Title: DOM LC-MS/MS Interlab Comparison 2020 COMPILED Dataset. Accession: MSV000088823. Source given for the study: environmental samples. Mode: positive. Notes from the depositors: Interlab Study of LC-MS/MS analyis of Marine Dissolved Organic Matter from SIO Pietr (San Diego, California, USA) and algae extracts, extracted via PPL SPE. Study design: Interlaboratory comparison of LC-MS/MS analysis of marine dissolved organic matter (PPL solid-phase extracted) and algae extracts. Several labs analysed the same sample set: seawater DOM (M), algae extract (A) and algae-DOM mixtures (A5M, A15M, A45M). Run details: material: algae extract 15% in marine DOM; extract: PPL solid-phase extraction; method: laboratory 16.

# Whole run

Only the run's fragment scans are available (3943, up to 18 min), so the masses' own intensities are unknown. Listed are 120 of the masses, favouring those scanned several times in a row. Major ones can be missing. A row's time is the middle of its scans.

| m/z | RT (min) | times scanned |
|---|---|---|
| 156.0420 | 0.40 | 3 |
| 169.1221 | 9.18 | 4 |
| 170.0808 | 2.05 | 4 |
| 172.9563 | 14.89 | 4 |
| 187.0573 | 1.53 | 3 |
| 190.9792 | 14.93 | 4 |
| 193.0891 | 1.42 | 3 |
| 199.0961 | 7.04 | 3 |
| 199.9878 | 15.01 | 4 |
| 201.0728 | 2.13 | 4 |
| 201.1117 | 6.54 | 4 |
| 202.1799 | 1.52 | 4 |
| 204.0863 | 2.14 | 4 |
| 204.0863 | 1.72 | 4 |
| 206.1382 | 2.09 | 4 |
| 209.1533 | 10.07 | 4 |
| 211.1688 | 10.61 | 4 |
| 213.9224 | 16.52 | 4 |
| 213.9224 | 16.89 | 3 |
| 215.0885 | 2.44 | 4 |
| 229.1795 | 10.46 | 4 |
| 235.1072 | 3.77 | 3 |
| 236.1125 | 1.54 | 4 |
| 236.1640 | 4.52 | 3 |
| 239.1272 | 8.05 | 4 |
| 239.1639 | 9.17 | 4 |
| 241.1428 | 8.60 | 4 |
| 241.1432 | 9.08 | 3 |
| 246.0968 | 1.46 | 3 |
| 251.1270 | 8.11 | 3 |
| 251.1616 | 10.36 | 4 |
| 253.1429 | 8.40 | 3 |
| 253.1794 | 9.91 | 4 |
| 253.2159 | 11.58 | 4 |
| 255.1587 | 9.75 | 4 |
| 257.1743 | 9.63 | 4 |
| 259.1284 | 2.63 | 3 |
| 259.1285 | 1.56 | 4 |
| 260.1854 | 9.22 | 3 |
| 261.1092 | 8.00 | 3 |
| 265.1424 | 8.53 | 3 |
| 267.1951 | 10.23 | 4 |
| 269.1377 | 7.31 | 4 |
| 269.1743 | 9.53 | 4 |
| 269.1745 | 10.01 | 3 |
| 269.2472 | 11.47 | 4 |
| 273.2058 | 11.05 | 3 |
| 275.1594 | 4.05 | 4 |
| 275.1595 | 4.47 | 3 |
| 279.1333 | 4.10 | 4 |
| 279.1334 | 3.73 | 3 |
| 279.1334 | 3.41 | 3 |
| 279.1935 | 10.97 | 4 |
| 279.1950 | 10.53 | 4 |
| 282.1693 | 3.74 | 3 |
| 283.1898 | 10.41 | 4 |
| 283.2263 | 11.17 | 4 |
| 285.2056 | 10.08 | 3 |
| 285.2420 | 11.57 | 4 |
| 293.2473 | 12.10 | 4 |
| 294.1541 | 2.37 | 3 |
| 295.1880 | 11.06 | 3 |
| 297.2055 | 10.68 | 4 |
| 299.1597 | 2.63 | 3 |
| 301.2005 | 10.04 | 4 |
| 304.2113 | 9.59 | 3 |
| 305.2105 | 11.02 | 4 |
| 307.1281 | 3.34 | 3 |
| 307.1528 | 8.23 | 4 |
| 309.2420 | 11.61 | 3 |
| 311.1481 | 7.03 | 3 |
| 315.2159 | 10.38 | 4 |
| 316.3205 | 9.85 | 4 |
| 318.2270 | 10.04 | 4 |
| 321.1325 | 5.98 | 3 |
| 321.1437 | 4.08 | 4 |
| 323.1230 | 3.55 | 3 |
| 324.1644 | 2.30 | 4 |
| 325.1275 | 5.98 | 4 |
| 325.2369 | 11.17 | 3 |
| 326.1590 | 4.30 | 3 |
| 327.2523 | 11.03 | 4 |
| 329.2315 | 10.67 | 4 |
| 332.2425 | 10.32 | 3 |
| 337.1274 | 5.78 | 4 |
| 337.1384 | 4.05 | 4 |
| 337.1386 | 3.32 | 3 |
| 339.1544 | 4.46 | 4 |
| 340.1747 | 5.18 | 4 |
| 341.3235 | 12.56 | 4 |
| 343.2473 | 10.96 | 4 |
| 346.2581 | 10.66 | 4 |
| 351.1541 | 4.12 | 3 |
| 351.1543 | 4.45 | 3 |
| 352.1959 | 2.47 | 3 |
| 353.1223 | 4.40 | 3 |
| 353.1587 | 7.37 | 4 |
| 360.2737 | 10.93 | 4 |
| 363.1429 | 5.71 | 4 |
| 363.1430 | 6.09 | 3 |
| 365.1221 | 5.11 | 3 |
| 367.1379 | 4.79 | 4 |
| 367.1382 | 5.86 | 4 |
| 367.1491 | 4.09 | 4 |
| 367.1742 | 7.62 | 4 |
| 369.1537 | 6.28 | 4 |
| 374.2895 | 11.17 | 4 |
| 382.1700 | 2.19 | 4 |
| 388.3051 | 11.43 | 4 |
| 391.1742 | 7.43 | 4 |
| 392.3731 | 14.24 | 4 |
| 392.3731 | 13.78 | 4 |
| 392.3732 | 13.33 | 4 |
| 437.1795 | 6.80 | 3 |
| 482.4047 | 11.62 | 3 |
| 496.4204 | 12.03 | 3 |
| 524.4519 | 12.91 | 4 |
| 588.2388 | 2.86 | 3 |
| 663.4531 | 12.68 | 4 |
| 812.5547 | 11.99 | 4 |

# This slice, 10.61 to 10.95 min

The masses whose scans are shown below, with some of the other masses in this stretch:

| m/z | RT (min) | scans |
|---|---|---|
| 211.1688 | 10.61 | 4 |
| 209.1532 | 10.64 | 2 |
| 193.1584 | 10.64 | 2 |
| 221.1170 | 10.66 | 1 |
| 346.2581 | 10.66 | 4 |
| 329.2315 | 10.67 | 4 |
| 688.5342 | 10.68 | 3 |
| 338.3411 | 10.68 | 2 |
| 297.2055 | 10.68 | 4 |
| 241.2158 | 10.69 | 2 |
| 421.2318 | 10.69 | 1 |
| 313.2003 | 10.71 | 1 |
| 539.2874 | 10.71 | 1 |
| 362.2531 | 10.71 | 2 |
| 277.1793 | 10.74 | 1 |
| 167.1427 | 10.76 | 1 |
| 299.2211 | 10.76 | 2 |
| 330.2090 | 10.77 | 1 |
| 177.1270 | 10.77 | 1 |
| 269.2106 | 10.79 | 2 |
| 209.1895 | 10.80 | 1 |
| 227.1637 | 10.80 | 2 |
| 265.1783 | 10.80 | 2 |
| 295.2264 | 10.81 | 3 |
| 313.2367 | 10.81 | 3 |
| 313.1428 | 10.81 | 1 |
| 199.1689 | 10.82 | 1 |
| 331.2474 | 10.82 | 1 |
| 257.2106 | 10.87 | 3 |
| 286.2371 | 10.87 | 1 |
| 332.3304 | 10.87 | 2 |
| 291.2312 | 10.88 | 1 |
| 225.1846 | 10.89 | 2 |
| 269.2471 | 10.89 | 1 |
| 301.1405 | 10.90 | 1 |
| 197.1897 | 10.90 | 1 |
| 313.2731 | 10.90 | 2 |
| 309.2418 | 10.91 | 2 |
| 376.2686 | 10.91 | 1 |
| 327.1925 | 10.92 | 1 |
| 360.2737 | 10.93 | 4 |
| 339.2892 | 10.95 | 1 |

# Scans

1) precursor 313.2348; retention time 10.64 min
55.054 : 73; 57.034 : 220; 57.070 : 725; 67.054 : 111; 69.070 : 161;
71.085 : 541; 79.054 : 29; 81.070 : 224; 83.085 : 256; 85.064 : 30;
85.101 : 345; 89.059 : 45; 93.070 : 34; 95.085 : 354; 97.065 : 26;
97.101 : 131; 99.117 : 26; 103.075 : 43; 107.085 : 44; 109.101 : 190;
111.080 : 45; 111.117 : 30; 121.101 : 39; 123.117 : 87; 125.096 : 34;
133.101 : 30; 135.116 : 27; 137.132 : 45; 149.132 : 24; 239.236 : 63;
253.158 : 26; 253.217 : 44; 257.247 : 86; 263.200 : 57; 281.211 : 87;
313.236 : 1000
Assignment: Tentatively 2-[2-(2-decoxyethoxy)ethoxy]ethanol, CCCCCCCCCCOCCOCCOCCO or a related isomer (C16H34O4, [M+Na]+). Class: Organooxygen compounds. This ion alone may not settle the call.
Peak formulas, by exact mass: 55.054: C4H7+ | 57.034: C3H5O+ | 57.070: C4H9+ | 67.054: C5H7+ | 69.070: C5H9+ | 71.085: C5H11+ | 79.054: C6H7+ | 81.070: C6H9+ | 83.085: C6H11+ | 85.064: C5H9O+ | 85.101: C6H13+ | 93.070: C7H9+ | 95.085: C7H11+ | 97.101: C7H13+ | 103.075: C5H11O2+ | 107.085: C8H11+ | 109.101: C8H13+ | 111.080: C7H11O+ | 111.117: C8H15+ | 121.101: C9H13+ | 123.117: C9H15+ | 125.096: C8H13O+ | 133.101: C10H13+ | 137.132: C10H17+ | 239.236: C16H31O+ | 313.236: C16H34NaO4+ (precursor)

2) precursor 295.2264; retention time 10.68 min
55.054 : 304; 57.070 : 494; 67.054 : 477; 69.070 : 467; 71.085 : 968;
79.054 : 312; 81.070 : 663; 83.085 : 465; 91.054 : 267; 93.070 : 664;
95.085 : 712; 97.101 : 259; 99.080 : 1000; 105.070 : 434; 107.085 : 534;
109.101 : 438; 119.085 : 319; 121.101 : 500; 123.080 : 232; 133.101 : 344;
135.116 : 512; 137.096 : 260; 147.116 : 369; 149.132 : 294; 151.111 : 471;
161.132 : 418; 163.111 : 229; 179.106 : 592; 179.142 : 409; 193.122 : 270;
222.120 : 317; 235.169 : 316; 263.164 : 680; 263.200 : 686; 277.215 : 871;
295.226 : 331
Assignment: Composition C18H31O3+; not identified further. Class: Fatty Acyls.
Peak formulas, by exact mass: 55.054: C4H7+ | 57.070: C4H9+ | 67.054: C5H7+ | 69.070: C5H9+ | 71.085: C5H11+ | 79.054: C6H7+ | 81.070: C6H9+ | 83.085: C6H11+ | 91.054: C7H7+ | 93.070: C7H9+ | 95.085: C7H11+ | 97.101: C7H13+ | 99.080: C6H11O+ | 105.070: C8H9+ | 107.085: C8H11+ | 109.101: C8H13+ | 119.085: C9H11+ | 121.101: C9H13+ | 123.080: C8H11O+ | 133.101: C10H13+ | 135.116: C10H15+ | 137.096: C9H13O+ | 147.116: C11H15+ | 149.132: C11H17+ | 151.111: C10H15O+ | 161.132: C12H17+ | 163.111: C11H15O+ | 179.106: C11H15O2+ | 179.142: C12H19O+ | 193.122: C12H17O2+ | 235.169: C15H23O2+ | 263.200: C17H27O2+ | 277.215: C18H29O2+ | 295.226: C18H31O3+ (precursor)

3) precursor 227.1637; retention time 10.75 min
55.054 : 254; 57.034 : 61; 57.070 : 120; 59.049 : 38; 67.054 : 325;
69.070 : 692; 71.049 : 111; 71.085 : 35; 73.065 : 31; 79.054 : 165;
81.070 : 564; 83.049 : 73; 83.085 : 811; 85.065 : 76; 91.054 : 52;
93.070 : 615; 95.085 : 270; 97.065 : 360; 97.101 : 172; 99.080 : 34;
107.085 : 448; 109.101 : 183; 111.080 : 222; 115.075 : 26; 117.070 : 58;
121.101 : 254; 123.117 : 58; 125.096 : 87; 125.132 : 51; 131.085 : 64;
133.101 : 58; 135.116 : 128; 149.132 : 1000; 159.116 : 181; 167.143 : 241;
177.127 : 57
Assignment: Composition C13H23O3+; not identified further. Class: Fatty Acyls.
Peak formulas, by exact mass: 55.054: C4H7+ | 57.034: C3H5O+ | 57.070: C4H9+ | 67.054: C5H7+ | 69.070: C5H9+ | 71.049: C4H7O+ | 79.054: C6H7+ | 81.070: C6H9+ | 83.049: C5H7O+ | 83.085: C6H11+ | 85.065: C5H9O+ | 91.054: C7H7+ | 93.070: C7H9+ | 95.085: C7H11+ | 97.065: C6H9O+ | 97.101: C7H13+ | 107.085: C8H11+ | 109.101: C8H13+ | 111.080: C7H11O+ | 117.070: C9H9+ | 121.101: C9H13+ | 123.117: C9H15+ | 125.096: C8H13O+ | 125.132: C9H17+ | 131.085: C10H11+ | 133.101: C10H13+ | 135.116: C10H15+ | 149.132: C11H17+ | 159.116: C12H15+ | 167.143: C11H19O+ | 177.127: C12H17O+

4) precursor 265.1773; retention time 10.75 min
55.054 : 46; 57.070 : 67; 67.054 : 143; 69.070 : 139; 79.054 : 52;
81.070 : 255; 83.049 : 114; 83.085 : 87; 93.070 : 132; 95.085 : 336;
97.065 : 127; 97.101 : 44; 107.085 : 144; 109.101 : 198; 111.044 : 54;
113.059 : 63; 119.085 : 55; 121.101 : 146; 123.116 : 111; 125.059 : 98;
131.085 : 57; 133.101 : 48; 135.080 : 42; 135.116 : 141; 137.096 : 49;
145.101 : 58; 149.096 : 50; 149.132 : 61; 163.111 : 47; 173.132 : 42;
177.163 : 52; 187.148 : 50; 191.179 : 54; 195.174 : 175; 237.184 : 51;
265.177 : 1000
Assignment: By mass alone: 135.080 C9H11O+, 123.116 C9H15+, 113.059 C6H9O2+, 109.101 C8H13+, 97.101 C7H13+, 97.065 C6H9O+, 95.085 C7H11+, 83.085 C6H11+, 83.049 C5H7O+, 81.070 C6H9+, 69.070 C5H9+, 67.054 C5H7+, 57.070 C4H9+, 55.054 C4H7+. Ranked ion formulas (unconfirmed): C14H26NaO3+ 0.13. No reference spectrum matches.

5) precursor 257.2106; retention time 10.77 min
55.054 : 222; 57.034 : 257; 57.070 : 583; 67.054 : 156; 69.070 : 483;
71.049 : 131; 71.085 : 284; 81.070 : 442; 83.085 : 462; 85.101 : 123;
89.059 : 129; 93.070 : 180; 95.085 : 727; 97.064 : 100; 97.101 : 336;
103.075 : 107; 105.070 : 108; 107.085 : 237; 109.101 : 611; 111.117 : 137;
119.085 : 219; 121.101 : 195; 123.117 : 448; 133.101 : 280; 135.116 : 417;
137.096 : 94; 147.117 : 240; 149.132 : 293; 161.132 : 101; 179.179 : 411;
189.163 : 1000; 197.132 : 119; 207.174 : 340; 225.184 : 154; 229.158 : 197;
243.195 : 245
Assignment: C15H29O3+; most likely C15H28O3 as [M+H]+. No structure assigned.
Peak formulas, by exact mass: 55.054: C4H7+ | 57.034: C3H5O+ | 57.070: C4H9+ | 67.054: C5H7+ | 69.070: C5H9+ | 71.049: C4H7O+ | 71.085: C5H11+ | 81.070: C6H9+ | 83.085: C6H11+ | 85.101: C6H13+ | 93.070: C7H9+ | 95.085: C7H11+ | 97.064: C6H9O+ | 97.101: C7H13+ | 103.075: C5H11O2+ | 105.070: C8H9+ | 107.085: C8H11+ | 109.101: C8H13+ | 111.117: C8H15+ | 119.085: C9H11+ | 121.101: C9H13+ | 123.117: C9H15+ | 133.101: C10H13+ | 135.116: C10H15+ | 137.096: C9H13O+ | 161.132: C12H17+ | 179.179: C13H23+ | 189.163: C14H21+ | 207.174: C14H23O+ | 225.184: C14H25O2+ | 243.195: C14H27O3+

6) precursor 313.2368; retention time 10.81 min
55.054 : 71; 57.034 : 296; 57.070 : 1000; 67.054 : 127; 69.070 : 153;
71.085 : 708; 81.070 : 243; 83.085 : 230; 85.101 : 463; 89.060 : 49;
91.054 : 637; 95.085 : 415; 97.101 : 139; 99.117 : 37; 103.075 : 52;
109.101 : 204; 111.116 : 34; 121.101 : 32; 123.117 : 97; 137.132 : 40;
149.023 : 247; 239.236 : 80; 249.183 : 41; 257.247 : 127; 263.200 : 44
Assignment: Composition C18H33O4+; not identified further.
Peak formulas, by exact mass: 55.054: C4H7+ | 57.034: C3H5O+ | 57.070: C4H9+ | 67.054: C5H7+ | 69.070: C5H9+ | 71.085: C5H11+ | 81.070: C6H9+ | 83.085: C6H11+ | 85.101: C6H13+ | 91.054: C7H7+ | 95.085: C7H11+ | 97.101: C7H13+ | 103.075: C5H11O2+ | 109.101: C8H13+ | 123.117: C9H15+ | 137.132: C10H17+ | 239.236: C16H31O+ | 257.247: C16H33O2+ | 263.200: C17H27O2+

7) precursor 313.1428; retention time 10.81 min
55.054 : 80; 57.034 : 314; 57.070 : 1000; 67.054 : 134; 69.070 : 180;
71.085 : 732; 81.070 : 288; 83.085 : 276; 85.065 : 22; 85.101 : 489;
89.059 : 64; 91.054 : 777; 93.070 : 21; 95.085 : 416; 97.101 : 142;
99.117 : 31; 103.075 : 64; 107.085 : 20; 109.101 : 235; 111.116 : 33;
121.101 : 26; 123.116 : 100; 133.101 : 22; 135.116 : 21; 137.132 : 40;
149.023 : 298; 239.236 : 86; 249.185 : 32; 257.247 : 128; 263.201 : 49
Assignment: C19H21O4+; most likely C19H20O4 as [M+H]+. No structure assigned.
Peak formulas, by exact mass: 55.054: C4H7+ | 57.034: C3H5O+ | 57.070: C4H9+ | 67.054: C5H7+ | 69.070: C5H9+ | 71.085: C5H11+ | 81.070: C6H9+ | 83.085: C6H11+ | 85.101: C6H13+ | 91.054: C7H7+ | 95.085: C7H11+ | 97.101: C7H13+ | 103.075: C5H11O2+ | 109.101: C8H13+ | 123.116: C9H15+ | 149.023: C8H5O3+

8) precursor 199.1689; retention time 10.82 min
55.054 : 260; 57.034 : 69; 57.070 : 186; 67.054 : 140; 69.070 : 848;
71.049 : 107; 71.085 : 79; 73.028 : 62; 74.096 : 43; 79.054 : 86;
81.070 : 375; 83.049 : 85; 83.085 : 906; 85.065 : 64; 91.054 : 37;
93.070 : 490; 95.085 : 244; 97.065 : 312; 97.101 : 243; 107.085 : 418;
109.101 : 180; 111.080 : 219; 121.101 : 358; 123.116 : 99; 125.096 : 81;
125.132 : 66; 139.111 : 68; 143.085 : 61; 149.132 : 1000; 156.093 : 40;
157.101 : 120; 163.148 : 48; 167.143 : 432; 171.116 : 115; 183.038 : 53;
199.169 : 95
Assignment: Composition C12H23O2+; not identified further.
Peak formulas, by exact mass: 55.054: C4H7+ | 57.034: C3H5O+ | 57.070: C4H9+ | 67.054: C5H7+ | 69.070: C5H9+ | 71.049: C4H7O+ | 71.085: C5H11+ | 73.028: C3H5O2+ | 79.054: C6H7+ | 81.070: C6H9+ | 83.049: C5H7O+ | 83.085: C6H11+ | 85.065: C5H9O+ | 93.070: C7H9+ | 95.085: C7H11+ | 97.065: C6H9O+ | 97.101: C7H13+ | 107.085: C8H11+ | 109.101: C8H13+ | 111.080: C7H11O+ | 121.101: C9H13+ | 123.116: C9H15+ | 125.096: C8H13O+ | 125.132: C9H17+ | 139.111: C9H15O+ | 149.132: C11H17+ | 163.148: C12H19+ | 167.143: C11H19O+ | 199.169: C12H23O2+ (precursor)

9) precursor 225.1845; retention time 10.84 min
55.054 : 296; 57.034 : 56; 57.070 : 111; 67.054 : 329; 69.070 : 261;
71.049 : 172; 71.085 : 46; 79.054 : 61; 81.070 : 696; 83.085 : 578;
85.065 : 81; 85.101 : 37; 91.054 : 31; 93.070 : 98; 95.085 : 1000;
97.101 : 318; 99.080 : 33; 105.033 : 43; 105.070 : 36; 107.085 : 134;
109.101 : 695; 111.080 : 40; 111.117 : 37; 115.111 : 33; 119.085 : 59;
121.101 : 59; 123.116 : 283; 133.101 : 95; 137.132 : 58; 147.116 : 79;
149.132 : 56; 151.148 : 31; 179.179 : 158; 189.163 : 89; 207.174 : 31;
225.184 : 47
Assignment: Composition C14H25O2+; not identified further.
Peak formulas, by exact mass: 55.054: C4H7+ | 57.034: C3H5O+ | 57.070: C4H9+ | 67.054: C5H7+ | 69.070: C5H9+ | 71.049: C4H7O+ | 71.085: C5H11+ | 79.054: C6H7+ | 81.070: C6H9+ | 83.085: C6H11+ | 85.065: C5H9O+ | 93.070: C7H9+ | 95.085: C7H11+ | 97.101: C7H13+ | 107.085: C8H11+ | 109.101: C8H13+ | 119.085: C9H11+ | 121.101: C9H13+ | 123.116: C9H15+ | 137.132: C10H17+ | 147.116: C11H15+ | 149.132: C11H17+ | 179.179: C13H23+ | 189.163: C14H21+ | 225.184: C14H25O2+ (precursor)

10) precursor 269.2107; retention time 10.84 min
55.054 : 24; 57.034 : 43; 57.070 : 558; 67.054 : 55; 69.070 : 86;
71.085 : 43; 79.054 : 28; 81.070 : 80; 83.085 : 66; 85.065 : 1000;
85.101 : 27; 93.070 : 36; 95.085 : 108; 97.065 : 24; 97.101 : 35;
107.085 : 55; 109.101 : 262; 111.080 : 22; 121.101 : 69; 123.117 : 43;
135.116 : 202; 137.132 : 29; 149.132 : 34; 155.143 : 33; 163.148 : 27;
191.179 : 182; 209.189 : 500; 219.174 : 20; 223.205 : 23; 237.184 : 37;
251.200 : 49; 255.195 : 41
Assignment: Composition C16H29O3+; not identified further.
Peak formulas, by exact mass: 57.034: C3H5O+ | 57.070: C4H9+ | 67.054: C5H7+ | 69.070: C5H9+ | 71.085: C5H11+ | 81.070: C6H9+ | 83.085: C6H11+ | 85.065: C5H9O+ | 95.085: C7H11+ | 107.085: C8H11+ | 109.101: C8H13+ | 121.101: C9H13+ | 123.117: C9H15+ | 135.116: C10H15+ | 191.179: C14H23+ | 209.189: C14H25O+ | 251.200: C16H27O2+ | 255.195: C15H27O3+

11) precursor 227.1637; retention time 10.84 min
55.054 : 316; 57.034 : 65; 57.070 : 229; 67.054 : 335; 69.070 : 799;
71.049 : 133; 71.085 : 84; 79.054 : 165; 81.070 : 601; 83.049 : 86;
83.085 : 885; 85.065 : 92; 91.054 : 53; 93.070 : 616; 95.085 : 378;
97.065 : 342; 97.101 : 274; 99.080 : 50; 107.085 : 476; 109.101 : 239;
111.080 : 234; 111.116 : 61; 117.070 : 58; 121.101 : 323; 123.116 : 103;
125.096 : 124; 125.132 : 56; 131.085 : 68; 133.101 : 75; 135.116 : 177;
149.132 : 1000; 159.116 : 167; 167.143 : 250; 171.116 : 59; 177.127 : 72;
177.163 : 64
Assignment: Composition C13H23O3+; not identified further. Class: Fatty Acyls.
Peak formulas, by exact mass: 55.054: C4H7+ | 57.034: C3H5O+ | 57.070: C4H9+ | 67.054: C5H7+ | 69.070: C5H9+ | 71.049: C4H7O+ | 71.085: C5H11+ | 79.054: C6H7+ | 81.070: C6H9+ | 83.049: C5H7O+ | 83.085: C6H11+ | 85.065: C5H9O+ | 91.054: C7H7+ | 93.070: C7H9+ | 95.085: C7H11+ | 97.065: C6H9O+ | 97.101: C7H13+ | 99.080: C6H11O+ | 107.085: C8H11+ | 109.101: C8H13+ | 111.080: C7H11O+ | 111.116: C8H15+ | 117.070: C9H9+ | 121.101: C9H13+ | 123.116: C9H15+ | 125.096: C8H13O+ | 125.132: C9H17+ | 131.085: C10H11+ | 133.101: C10H13+ | 135.116: C10H15+ | 149.132: C11H17+ | 159.116: C12H15+ | 167.143: C11H19O+ | 177.127: C12H17O+

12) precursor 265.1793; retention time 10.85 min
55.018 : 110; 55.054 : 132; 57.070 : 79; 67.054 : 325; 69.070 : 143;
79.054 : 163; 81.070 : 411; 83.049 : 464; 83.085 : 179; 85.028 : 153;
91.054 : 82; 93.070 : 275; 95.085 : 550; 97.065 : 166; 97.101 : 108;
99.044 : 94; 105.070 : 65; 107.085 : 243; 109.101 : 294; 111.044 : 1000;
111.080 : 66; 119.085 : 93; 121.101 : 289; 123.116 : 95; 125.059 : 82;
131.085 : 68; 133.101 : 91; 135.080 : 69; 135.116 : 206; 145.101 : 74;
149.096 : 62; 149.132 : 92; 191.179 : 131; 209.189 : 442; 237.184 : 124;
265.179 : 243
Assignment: Level 3: related to the [M+H]+ ion of Sclareolide, CC1(C)CCCC2(C)C1CCC1(C)OC(=O)CC12, with +O -H2 (+13.9793 Da). So [M+H]+ of C16H24O3. The scaffold is a hypothesis.
Peak formulas, by exact mass: 55.018: C3H3O+ | 55.054: C4H7+ | 57.070: C4H9+ | 67.054: C5H7+ | 69.070: C5H9+ | 79.054: C6H7+ | 81.070: C6H9+ | 83.049: C5H7O+ | 83.085: C6H11+ | 85.028: C4H5O2+ | 91.054: C7H7+ | 93.070: C7H9+ | 95.085: C7H11+ | 97.065: C6H9O+ | 99.044: C5H7O2+ | 105.070: C8H9+ | 107.085: C8H11+ | 109.101: C8H13+ | 111.044: C6H7O2+ | 111.080: C7H11O+ | 119.085: C9H11+ | 121.101: C9H13+ | 125.059: C7H9O2+ | 133.101: C10H13+ | 135.080: C9H11O+ | 135.116: C10H15+ | 145.101: C11H13+ | 149.096: C10H13O+ | 149.132: C11H17+ | 191.179: C14H23+ | 265.179: C16H25O3+ (precursor)

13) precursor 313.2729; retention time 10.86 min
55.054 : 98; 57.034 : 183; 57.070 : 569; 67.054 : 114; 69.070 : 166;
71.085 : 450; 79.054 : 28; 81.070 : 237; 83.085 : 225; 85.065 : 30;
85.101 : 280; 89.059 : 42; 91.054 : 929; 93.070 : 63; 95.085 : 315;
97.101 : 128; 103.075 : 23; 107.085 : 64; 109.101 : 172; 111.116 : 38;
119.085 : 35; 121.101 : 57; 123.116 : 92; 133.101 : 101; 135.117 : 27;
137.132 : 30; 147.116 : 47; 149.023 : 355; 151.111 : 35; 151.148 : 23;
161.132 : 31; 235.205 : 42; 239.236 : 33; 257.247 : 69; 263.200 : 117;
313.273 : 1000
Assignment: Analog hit: MG 22:0 | [M+H-H2O]+ | delta -84.0939 | -C6H12. Ion formula C19H37O3+. The link is tentative.
Peak formulas, by exact mass: 55.054: C4H7+ | 57.034: C3H5O+ | 57.070: C4H9+ | 67.054: C5H7+ | 69.070: C5H9+ | 71.085: C5H11+ | 79.054: C6H7+ | 81.070: C6H9+ | 83.085: C6H11+ | 85.065: C5H9O+ | 85.101: C6H13+ | 91.054: C7H7+ | 93.070: C7H9+ | 95.085: C7H11+ | 97.101: C7H13+ | 103.075: C5H11O2+ | 107.085: C8H11+ | 109.101: C8H13+ | 111.116: C8H15+ | 119.085: C9H11+ | 121.101: C9H13+ | 123.116: C9H15+ | 133.101: C10H13+ | 135.117: C10H15+ | 137.132: C10H17+ | 147.116: C11H15+ | 161.132: C12H17+ | 313.273: C19H37O3+ (precursor)

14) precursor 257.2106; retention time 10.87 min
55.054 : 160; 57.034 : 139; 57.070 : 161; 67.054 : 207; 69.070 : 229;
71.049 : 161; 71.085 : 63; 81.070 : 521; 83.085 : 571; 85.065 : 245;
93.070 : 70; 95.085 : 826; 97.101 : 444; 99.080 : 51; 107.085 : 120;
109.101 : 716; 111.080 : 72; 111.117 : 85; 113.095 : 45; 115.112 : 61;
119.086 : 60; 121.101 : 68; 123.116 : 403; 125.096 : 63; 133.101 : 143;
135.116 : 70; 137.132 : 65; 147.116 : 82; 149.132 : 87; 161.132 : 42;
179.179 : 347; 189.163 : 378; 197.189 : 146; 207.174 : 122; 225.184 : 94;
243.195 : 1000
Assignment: Composition C15H29O3+; not identified further.
Peak formulas, by exact mass: 55.054: C4H7+ | 57.034: C3H5O+ | 57.070: C4H9+ | 67.054: C5H7+ | 69.070: C5H9+ | 71.049: C4H7O+ | 71.085: C5H11+ | 81.070: C6H9+ | 83.085: C6H11+ | 85.065: C5H9O+ | 93.070: C7H9+ | 95.085: C7H11+ | 97.101: C7H13+ | 99.080: C6H11O+ | 107.085: C8H11+ | 109.101: C8H13+ | 111.080: C7H11O+ | 111.117: C8H15+ | 113.095: C7H13O+ | 115.112: C7H15O+ | 119.086: C9H11+ | 121.101: C9H13+ | 123.116: C9H15+ | 125.096: C8H13O+ | 133.101: C10H13+ | 135.116: C10H15+ | 137.132: C10H17+ | 161.132: C12H17+ | 179.179: C13H23+ | 189.163: C14H21+ | 197.189: C13H25O+ | 207.174: C14H23O+ | 225.184: C14H25O2+ | 243.195: C14H27O3+

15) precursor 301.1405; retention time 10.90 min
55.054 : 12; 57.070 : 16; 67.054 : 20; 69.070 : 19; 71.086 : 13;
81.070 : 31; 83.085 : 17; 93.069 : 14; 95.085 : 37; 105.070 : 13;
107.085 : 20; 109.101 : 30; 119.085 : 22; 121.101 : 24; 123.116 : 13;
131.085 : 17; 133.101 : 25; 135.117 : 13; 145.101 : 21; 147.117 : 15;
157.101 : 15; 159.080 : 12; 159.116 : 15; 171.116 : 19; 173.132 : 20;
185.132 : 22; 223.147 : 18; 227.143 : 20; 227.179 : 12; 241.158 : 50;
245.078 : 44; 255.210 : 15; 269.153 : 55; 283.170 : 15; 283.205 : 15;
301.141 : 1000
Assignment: C16H22NaO4+; most likely C16H22O4 as [M+Na]+. No structure assigned.
Peak formulas, by exact mass: 55.054: C4H7+ | 57.070: C4H9+ | 67.054: C5H7+ | 69.070: C5H9+ | 71.086: C5H11+ | 81.070: C6H9+ | 83.085: C6H11+ | 93.069: C7H9+ | 95.085: C7H11+ | 105.070: C8H9+ | 107.085: C8H11+ | 109.101: C8H13+ | 119.085: C9H11+ | 121.101: C9H13+ | 123.116: C9H15+ | 131.085: C10H11+ | 133.101: C10H13+ | 135.117: C10H15+ | 145.101: C11H13+ | 147.117: C11H15+ | 157.101: C12H13+ | 159.080: C11H11O+ | 159.116: C12H15+ | 171.116: C13H15+ | 173.132: C13H17+ | 185.132: C14H17+ | 227.143: C16H19O+ | 245.078: C12H14NaO4+ | 301.141: C16H22NaO4+ (precursor)

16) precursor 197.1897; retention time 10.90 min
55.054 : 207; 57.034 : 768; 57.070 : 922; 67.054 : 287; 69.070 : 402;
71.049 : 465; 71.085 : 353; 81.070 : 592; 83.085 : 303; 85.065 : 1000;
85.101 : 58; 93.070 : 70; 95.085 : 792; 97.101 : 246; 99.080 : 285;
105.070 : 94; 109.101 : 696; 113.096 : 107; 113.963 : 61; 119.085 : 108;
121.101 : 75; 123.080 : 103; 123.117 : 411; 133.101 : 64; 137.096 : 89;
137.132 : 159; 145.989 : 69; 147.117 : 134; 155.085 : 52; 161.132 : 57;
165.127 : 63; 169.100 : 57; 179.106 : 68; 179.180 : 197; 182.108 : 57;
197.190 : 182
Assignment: Composition C13H25O+; not identified further.
Peak formulas, by exact mass: 55.054: C4H7+ | 57.034: C3H5O+ | 57.070: C4H9+ | 67.054: C5H7+ | 69.070: C5H9+ | 71.049: C4H7O+ | 71.085: C5H11+ | 81.070: C6H9+ | 83.085: C6H11+ | 85.065: C5H9O+ | 85.101: C6H13+ | 93.070: C7H9+ | 95.085: C7H11+ | 97.101: C7H13+ | 99.080: C6H11O+ | 109.101: C8H13+ | 113.096: C7H13O+ | 123.117: C9H15+ | 137.132: C10H17+ | 179.180: C13H23+ | 197.190: C13H25O+ (precursor)

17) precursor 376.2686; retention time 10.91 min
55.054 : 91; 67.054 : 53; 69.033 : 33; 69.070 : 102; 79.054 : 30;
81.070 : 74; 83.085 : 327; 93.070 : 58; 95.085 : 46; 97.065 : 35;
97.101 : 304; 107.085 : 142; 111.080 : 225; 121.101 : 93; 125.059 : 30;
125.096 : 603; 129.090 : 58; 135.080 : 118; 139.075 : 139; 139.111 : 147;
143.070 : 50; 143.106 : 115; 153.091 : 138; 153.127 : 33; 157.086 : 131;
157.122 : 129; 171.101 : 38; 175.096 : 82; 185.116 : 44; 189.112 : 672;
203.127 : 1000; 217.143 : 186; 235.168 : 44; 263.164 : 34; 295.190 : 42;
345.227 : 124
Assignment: C19H38NO6+; most likely C19H34O6 as [M+NH4]+. No structure assigned.
Peak formulas, by exact mass: 55.054: C4H7+ | 67.054: C5H7+ | 69.070: C5H9+ | 81.070: C6H9+ | 83.085: C6H11+ | 93.070: C7H9+ | 95.085: C7H11+ | 97.101: C7H13+ | 107.085: C8H11+ | 111.080: C7H11O+ | 121.101: C9H13+ | 125.096: C8H13O+ | 129.090: C7H13O2+ | 135.080: C9H11O+ | 139.075: C8H11O2+ | 139.111: C9H15O+ | 143.070: C7H11O3+ | 143.106: C8H15O2+ | 153.091: C9H13O2+ | 157.086: C8H13O3+ | 157.122: C9H17O2+ | 175.096: C8H15O4+ | 185.116: C10H17O3+ | 189.112: C9H17O4+ | 203.127: C10H19O4+ | 217.143: C11H21O4+ | 295.190: C17H27O4+ | 345.227: C18H33O6+

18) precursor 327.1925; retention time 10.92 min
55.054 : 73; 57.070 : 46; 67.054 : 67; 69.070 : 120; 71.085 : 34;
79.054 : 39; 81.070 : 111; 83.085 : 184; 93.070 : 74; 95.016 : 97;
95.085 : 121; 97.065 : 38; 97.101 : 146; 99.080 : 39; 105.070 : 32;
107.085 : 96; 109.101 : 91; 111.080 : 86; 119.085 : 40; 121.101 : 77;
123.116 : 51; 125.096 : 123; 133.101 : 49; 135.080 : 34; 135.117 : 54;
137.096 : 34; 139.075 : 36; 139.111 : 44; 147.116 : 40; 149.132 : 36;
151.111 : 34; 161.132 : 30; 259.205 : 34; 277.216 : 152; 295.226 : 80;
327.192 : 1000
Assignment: Composition C19H28NaO3+; not identified further. This ion alone may not settle the call.
Peak formulas, by exact mass: 55.054: C4H7+ | 57.070: C4H9+ | 67.054: C5H7+ | 69.070: C5H9+ | 71.085: C5H11+ | 79.054: C6H7+ | 81.070: C6H9+ | 83.085: C6H11+ | 93.070: C7H9+ | 95.085: C7H11+ | 97.065: C6H9O+ | 97.101: C7H13+ | 99.080: C6H11O+ | 105.070: C8H9+ | 107.085: C8H11+ | 109.101: C8H13+ | 111.080: C7H11O+ | 119.085: C9H11+ | 121.101: C9H13+ | 123.116: C9H15+ | 125.096: C8H13O+ | 133.101: C10H13+ | 135.080: C9H11O+ | 135.117: C10H15+ | 137.096: C9H13O+ | 139.075: C8H11O2+ | 139.111: C9H15O+ | 147.116: C11H15+ | 149.132: C11H17+ | 151.111: C10H15O+ | 161.132: C12H17+ | 259.205: C18H27O+ | 327.192: C19H28NaO3+ (precursor)

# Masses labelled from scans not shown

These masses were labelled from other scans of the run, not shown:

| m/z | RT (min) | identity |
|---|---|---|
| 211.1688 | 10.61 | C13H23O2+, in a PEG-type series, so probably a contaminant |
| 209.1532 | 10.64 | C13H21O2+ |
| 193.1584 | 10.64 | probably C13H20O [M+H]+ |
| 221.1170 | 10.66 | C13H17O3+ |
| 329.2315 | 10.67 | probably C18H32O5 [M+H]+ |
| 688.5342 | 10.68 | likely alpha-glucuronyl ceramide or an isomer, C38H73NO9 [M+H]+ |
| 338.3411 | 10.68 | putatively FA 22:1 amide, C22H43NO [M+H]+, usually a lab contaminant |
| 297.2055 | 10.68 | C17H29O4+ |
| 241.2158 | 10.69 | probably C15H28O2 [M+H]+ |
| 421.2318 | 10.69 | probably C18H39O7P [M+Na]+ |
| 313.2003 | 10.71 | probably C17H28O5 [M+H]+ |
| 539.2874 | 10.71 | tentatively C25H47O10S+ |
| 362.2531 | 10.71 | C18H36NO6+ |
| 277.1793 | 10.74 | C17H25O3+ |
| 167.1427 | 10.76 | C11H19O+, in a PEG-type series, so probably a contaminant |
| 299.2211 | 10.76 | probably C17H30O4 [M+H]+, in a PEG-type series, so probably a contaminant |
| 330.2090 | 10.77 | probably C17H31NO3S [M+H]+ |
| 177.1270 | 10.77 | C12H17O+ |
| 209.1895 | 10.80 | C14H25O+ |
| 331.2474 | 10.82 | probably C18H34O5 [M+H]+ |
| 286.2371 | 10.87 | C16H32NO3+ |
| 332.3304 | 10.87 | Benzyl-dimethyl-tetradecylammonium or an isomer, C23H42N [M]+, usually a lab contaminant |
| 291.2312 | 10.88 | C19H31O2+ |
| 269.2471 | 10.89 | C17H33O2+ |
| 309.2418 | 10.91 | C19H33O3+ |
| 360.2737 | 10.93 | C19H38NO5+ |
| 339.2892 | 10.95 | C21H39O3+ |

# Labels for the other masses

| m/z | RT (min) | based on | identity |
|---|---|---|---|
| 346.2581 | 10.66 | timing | probably [M+NH4]+ of the molecule that gives 329.2315 (C18H32O5) |
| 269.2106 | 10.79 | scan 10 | C16H29O3+ |
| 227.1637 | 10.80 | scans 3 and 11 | C13H23O3+ |
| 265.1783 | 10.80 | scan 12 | probably C16H24O3 [M+H]+ |
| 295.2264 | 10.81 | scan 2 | C18H31O3+ |
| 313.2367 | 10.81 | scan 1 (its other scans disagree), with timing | tentatively 2-[2-(2-decoxyethoxy)ethoxy]ethanol or an isomer, C16H34O4 [M+Na]+, usually a lab contaminant, though it may just be [M+H-H2O]+ of the molecule that gives 331.2474 (C18H34O5) |
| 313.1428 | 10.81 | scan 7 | probably C19H20O4 [M+H]+ |
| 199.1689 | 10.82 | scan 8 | C12H23O2+ |
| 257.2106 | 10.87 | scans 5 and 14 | probably C15H28O3 [M+H]+ |
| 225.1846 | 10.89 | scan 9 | C14H25O2+ |
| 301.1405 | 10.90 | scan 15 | probably C16H22O4 [M+Na]+ |
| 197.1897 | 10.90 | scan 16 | C13H25O+ |
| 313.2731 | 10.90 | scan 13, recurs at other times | C19H37O3+ (perhaps background, or a peak's tail) |
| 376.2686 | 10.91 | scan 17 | probably C19H34O6 [M+NH4]+ |
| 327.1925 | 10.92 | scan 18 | probably C19H28NaO3+ |

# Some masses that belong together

- At 10.67 min, 2 masses probably come from one molecule, C18H32O5: 329.2315 [M+H]+ and 346.2581 [M+NH4]+.